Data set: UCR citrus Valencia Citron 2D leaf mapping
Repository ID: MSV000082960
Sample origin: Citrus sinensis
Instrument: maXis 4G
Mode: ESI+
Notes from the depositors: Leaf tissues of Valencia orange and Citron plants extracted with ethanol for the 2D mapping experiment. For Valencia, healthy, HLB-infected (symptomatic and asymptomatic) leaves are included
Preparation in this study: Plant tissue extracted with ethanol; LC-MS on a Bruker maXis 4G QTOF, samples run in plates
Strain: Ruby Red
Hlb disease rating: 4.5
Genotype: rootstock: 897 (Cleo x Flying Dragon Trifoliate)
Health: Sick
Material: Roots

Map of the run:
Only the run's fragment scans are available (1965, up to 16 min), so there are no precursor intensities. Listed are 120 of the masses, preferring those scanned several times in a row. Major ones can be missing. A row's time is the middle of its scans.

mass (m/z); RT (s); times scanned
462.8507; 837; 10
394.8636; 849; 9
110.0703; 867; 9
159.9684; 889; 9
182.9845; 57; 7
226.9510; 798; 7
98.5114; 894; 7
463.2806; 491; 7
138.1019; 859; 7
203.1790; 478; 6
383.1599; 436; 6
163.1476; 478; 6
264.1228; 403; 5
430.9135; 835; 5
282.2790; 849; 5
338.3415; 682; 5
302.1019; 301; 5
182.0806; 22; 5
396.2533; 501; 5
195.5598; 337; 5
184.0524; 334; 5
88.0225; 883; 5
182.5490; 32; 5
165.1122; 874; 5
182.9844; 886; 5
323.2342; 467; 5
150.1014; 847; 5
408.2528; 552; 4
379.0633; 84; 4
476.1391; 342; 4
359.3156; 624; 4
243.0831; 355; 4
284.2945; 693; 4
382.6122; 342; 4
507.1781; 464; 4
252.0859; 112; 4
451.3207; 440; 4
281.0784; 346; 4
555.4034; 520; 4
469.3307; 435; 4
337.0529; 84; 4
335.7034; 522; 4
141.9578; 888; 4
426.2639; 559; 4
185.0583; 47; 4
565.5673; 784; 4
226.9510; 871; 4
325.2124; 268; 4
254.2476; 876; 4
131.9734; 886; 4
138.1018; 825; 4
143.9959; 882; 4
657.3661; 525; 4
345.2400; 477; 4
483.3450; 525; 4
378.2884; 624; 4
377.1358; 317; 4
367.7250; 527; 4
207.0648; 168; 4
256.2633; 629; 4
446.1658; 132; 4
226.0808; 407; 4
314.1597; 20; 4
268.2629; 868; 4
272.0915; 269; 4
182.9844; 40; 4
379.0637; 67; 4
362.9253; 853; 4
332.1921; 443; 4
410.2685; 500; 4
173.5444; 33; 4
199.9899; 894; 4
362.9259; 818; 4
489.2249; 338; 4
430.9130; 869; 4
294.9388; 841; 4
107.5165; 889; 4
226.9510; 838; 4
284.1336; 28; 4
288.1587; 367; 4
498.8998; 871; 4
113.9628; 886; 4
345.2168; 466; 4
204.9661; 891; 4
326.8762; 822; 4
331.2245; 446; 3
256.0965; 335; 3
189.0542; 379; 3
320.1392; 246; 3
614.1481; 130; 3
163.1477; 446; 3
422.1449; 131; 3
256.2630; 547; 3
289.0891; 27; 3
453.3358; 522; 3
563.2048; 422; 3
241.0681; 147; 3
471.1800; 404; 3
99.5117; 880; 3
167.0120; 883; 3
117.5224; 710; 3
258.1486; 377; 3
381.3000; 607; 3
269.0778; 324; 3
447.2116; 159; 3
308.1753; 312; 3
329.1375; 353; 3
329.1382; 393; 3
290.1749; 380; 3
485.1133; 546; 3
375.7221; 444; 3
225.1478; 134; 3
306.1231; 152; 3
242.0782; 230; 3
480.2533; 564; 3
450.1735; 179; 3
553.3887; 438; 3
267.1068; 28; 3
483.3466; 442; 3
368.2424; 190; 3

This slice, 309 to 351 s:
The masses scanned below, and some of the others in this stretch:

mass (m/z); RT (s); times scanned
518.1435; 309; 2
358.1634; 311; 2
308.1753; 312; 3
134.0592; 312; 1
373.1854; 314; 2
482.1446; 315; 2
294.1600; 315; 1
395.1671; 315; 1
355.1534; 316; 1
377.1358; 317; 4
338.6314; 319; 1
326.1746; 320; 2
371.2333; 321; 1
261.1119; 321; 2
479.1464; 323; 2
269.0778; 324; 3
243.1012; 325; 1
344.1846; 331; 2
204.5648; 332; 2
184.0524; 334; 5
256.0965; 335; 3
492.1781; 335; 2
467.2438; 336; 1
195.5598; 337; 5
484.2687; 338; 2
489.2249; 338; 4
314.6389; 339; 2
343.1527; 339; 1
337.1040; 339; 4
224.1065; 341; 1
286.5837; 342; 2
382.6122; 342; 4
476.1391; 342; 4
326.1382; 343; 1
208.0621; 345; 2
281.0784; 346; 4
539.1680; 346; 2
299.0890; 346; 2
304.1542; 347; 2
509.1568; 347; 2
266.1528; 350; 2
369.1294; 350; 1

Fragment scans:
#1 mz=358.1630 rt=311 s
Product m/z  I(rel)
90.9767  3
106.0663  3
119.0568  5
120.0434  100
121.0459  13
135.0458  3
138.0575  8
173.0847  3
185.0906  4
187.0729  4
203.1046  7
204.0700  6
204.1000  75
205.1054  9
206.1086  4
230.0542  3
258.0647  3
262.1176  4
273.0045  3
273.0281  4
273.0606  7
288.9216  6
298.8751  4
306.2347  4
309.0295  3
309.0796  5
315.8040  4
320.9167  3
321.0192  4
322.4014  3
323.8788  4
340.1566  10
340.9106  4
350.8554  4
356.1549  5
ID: The ion is C20H24NO5+. A better scan would help confirm this.
Assigned peaks: 340.1566: C20H22NO4+; 204.1000: C12H14NO2+; 203.1046: C13H15O2+; 120.0434: C7H6NO+

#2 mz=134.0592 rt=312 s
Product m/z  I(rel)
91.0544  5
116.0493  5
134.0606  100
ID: Ion formula probably C8H8NO+. May be an in-source fragment.
Assigned peaks: 134.0606: precursor; 116.0493: C8H6N+; 91.0544: C7H7+

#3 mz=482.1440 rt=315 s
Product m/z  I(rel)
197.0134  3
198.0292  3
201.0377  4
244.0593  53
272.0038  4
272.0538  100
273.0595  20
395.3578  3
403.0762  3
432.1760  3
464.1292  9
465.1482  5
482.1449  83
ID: C25H24NO9+; most likely C25H23NO9 as [M+H]+. No structure assigned.
Assigned peaks: 482.1449: precursor; 464.1292: C25H22NO8+; 272.0538: C14H10NO5+; 244.0593: C13H10NO4+

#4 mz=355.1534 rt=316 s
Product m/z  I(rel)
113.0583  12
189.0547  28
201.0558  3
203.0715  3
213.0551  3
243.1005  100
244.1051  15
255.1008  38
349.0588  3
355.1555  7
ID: Ion formula probably C21H23O5+.
Assigned peaks: 355.1555: precursor; 255.1008: C16H15O3+; 243.1005: C15H15O3+; 189.0547: C11H9O3+; 113.0583: C6H9O2+

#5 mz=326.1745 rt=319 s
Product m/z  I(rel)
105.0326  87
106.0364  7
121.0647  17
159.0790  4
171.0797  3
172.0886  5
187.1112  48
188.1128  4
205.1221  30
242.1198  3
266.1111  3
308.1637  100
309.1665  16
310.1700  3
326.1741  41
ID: C20H24NO3+; most likely C20H23NO3 as [M+H]+. No structure assigned.
Assigned peaks: 326.1741: precursor; 308.1637: C20H22NO2+; 205.1221: C13H17O2+; 187.1112: C13H15O+; 121.0647: C8H9O+; 105.0326: C7H5O+

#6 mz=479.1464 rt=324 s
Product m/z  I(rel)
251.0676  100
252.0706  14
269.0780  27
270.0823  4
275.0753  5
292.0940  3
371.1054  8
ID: The ion is C28H24NaO6+. Likely class: Coumarins and derivatives.
Assigned peaks: 269.0780: C14H14NaO4+; 251.0676: C14H12NaO3+

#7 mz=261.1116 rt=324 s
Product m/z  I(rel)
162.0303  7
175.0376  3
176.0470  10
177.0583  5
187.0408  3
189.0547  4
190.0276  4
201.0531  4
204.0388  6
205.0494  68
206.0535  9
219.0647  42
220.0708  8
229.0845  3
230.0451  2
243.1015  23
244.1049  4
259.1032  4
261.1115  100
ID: C15H17O4+; most likely C15H16O4 as [M+H]+. No structure assigned.
Assigned peaks: 261.1115: precursor; 243.1015: C15H15O3+; 219.0647: C12H11O4+; 205.0494: C11H9O4+; 201.0531: C12H9O3+; 189.0547: C11H9O3+
Chance of each structure for C15H16O4 [M+H]+: 8-hydroxy-7-methoxy-3-(2-methylbut-3-en-2-yl)chromen-2-one, C=CC(C)(C)c1cc2ccc(OC)c(O)c2oc1=O 0.06; 3-(1,1-Dimethylallyl)scopoletin, C=CC(C)(C)c1cc2cc(OC)c(O)cc2oc1=O 0.06; not listed 0.88

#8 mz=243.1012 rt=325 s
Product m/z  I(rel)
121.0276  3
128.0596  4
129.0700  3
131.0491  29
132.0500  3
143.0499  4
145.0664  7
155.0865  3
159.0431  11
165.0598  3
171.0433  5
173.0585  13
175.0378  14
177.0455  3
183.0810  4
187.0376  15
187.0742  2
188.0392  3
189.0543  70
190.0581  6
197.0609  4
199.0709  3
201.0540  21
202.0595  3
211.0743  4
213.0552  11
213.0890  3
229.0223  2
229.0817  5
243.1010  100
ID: The ion is C15H15O3+.
Assigned peaks: 243.1010: precursor; 213.0890: C14H13O2+; 213.0552: C13H9O3+; 211.0743: C14H11O2+; 201.0540: C12H9O3+; 197.0609: C13H9O2+; 189.0543: C11H9O3+; 187.0376: C11H7O3+; 183.0810: C13H11O+; 175.0378: C10H7O3+; 173.0585: C11H9O2+; 171.0433: C11H7O2+; 159.0431: C10H7O2+; 155.0865: C12H11+; 143.0499: C10H7O+; 131.0491: C9H7O+; 129.0700: C10H9+; 121.0276: C7H5O2+

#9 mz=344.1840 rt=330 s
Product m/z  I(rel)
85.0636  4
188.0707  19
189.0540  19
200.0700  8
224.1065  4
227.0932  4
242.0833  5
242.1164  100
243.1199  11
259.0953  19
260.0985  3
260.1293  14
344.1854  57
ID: The ion is C20H26NO4+. Likely class: Quinolines and derivatives.
Assigned peaks: 344.1854: precursor; 260.1293: C15H18NO3+; 259.0953: C15H15O4+; 242.1164: C15H16NO2+; 224.1065: C15H14NO+; 200.0700: C12H10NO2+; 189.0540: C11H9O3+; 188.0707: C11H10NO2+; 85.0636: C5H9O+

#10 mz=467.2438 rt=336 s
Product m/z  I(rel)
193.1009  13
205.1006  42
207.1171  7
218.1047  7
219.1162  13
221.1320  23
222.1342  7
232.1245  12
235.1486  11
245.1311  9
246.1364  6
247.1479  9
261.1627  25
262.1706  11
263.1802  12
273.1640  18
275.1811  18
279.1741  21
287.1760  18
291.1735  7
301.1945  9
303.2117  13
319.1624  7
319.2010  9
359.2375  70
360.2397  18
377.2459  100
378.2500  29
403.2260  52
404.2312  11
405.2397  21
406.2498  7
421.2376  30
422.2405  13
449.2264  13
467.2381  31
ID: Ion formula probably C28H35O6+.
Assigned peaks: 467.2381: precursor; 421.2376: C27H33O4+; 405.2397: C27H33O3+; 403.2260: C27H31O3+; 377.2459: C26H33O2+; 359.2375: C26H31O+; 303.2117: C23H27+; 301.1945: C23H25+; 291.1735: C21H23O+; 279.1741: C20H23O+; 275.1811: C21H23+; 273.1640: C21H21+; 263.1802: C20H23+; 261.1627: C20H21+; 247.1479: C19H19+; 245.1311: C19H17+; 235.1486: C18H19+; 221.1320: C17H17+; 219.1162: C17H15+; 207.1171: C16H15+; 205.1006: C16H13+; 193.1009: C15H13+

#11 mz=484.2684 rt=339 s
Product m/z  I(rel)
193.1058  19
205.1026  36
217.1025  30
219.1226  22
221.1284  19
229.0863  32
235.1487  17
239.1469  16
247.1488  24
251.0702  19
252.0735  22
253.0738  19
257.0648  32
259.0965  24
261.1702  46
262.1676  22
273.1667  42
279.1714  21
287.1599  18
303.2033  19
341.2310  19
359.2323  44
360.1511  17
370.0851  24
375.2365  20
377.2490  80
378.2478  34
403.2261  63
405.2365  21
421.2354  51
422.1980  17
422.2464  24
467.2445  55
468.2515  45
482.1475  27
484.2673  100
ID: Ion formula probably C28H38NO6+.
Assigned peaks: 484.2673: precursor; 467.2445: C28H35O6+; 422.1980: C25H28NO5+; 421.2354: C27H33O4+; 403.2261: C27H31O3+; 377.2490: C26H33O2+; 341.2310: C19H33O5+; 261.1702: C13H25O5+; 259.0965: C15H15O4+; 251.0702: C16H11O3+; 247.1488: C19H19+; 239.1469: C10H23O6+; 235.1487: C18H19+; 229.0863: C14H13O3+; 219.1226: C10H19O5+; 217.1025: C17H13+; 205.1026: C16H13+; 193.1058: C8H17O5+

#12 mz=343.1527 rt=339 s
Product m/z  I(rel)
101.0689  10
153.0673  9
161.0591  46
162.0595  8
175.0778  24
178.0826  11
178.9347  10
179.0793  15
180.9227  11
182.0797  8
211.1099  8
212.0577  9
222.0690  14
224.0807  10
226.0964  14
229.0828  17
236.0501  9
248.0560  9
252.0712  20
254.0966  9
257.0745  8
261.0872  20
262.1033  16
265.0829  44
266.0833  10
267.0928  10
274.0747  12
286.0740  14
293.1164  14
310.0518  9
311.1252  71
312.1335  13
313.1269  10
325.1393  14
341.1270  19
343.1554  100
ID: The ion is C20H23O5+. A better scan would help confirm this.

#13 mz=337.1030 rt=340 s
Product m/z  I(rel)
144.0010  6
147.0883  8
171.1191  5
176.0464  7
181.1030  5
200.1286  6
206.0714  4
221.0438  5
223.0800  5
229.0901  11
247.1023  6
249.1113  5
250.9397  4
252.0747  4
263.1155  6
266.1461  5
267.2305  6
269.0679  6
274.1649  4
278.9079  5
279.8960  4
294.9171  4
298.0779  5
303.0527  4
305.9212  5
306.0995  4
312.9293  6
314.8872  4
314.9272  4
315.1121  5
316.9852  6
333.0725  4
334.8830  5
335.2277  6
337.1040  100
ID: Ion formula probably C18H18NaO5+. This ion alone may not settle the call.

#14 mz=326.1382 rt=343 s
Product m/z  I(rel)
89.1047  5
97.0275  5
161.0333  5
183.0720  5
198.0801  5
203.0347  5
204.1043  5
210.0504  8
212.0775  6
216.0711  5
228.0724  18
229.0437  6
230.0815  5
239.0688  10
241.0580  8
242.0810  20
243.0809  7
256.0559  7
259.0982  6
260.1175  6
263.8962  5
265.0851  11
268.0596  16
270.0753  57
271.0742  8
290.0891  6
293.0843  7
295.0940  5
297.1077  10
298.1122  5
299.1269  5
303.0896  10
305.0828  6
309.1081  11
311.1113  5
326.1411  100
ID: Ion formula probably C19H20NO4+.
Assigned peaks: 326.1411: precursor; 299.1269: C18H19O4+; 295.0940: C18H15O4+; 270.0753: C15H12NO4+; 268.0596: C15H10NO4+; 265.0851: C17H13O3+; 243.0809: C18H11O+; 242.0810: C14H12NO3+; 239.0688: C15H11O3+; 230.0815: C13H12NO3+; 203.0347: C11H7O4+; 97.0275: C5H5O2+
Chance of each structure for C19H19NO4 [M+H]+: Junosine, CC(C)=CCc1c(O)cc2c(c1O)c(=O)c1cccc(O)c1n2C 0.15; Glycocitrine-I, CC(C)=CCc1c(O)cc(O)c2c(=O)c3cccc(O)c3n(C)c12 0.13; Buxifoliadine C, COc1cc2[nH]c3c(O)cccc3c(=O)c2c(O)c1CC=C(C)C 0.06; not listed 0.66

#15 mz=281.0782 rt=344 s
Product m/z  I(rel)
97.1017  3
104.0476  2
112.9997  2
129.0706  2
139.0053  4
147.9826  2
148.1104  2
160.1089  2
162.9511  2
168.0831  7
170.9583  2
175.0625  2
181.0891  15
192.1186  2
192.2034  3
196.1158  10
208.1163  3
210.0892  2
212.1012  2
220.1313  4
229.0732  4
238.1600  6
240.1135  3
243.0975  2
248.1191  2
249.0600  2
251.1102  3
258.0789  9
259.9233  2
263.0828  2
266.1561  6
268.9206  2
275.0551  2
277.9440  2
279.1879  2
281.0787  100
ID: Ion formula probably C15H14NaO4+. A better scan would help confirm this.

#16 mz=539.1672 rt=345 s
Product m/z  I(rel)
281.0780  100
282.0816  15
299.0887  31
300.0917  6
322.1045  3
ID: The ion is C30H28NaO8+.

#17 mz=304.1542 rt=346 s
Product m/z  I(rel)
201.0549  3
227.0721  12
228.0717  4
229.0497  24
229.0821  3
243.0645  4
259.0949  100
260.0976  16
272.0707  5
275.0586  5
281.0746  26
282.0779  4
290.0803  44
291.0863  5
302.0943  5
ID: Ion formula probably C17H22NO4+.
Assigned peaks: 259.0949: C15H15O4+; 227.0721: C14H11O3+

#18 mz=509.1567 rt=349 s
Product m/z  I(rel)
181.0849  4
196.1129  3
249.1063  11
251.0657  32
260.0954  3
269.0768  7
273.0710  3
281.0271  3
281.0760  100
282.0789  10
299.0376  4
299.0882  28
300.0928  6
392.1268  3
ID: C29H26NaO7+; most likely C29H26O7 as [M+Na]+. No structure assigned. A better scan would help confirm this.
Assigned peaks: 299.0882: C15H16NaO5+; 281.0760: C15H14NaO4+; 269.0768: C14H14NaO4+; 251.0657: C14H12NaO3+

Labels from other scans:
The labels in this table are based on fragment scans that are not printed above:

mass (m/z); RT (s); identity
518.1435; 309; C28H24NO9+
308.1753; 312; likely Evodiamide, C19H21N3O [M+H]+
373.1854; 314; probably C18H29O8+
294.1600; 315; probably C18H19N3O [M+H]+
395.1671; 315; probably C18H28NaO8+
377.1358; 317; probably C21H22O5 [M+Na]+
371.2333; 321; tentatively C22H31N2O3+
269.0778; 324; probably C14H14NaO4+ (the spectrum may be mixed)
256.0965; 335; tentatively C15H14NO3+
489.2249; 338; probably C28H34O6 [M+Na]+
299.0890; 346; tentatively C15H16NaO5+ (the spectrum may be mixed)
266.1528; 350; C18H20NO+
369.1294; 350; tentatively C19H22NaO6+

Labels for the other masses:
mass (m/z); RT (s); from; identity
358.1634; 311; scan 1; probably C20H24NO5+
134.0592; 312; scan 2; tentatively C8H8NO+
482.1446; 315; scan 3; probably C25H23NO9 [M+H]+
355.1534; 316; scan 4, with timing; probably [M+H]+ of the molecule that gives 377.1358 (C21H22O5)
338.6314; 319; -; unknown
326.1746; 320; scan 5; probably C20H23NO3 [M+H]+
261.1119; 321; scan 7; probably C15H16O4 [M+H]+
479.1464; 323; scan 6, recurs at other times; C28H24NaO6+ (perhaps background, or a peak's tail)
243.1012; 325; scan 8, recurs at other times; C15H15O3+ (perhaps background, or a peak's tail)
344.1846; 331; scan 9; C20H26NO4+
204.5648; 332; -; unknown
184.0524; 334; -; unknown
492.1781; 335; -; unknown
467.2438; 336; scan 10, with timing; probably [M+H]+ of the molecule that gives 489.2249 (C28H34O6)
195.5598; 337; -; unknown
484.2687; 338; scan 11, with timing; probably [M+NH4]+ of the molecule that gives 489.2249 (C28H34O6)
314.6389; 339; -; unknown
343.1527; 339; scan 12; probably C20H23O5+
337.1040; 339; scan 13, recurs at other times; tentatively C18H18NaO5+ (perhaps background, or a peak's tail)
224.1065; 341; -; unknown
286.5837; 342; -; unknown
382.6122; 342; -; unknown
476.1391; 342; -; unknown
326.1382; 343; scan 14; tentatively C19H20NO4+
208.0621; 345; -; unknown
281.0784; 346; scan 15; tentatively C15H14NaO4+
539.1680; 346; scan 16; C30H28NaO8+
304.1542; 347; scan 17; tentatively C17H22NO4+
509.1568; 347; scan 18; probably C29H26O7 [M+Na]+

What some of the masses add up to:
- At 317 s, 2 masses probably come from one molecule, C21H22O5: 377.1358 [M+Na]+ and 355.1534 [M+H]+.
- At 338 s, 3 masses probably come from one molecule, C28H34O6: 489.2249 [M+Na]+, 467.2438 [M+H]+ and 484.2687 [M+NH4]+.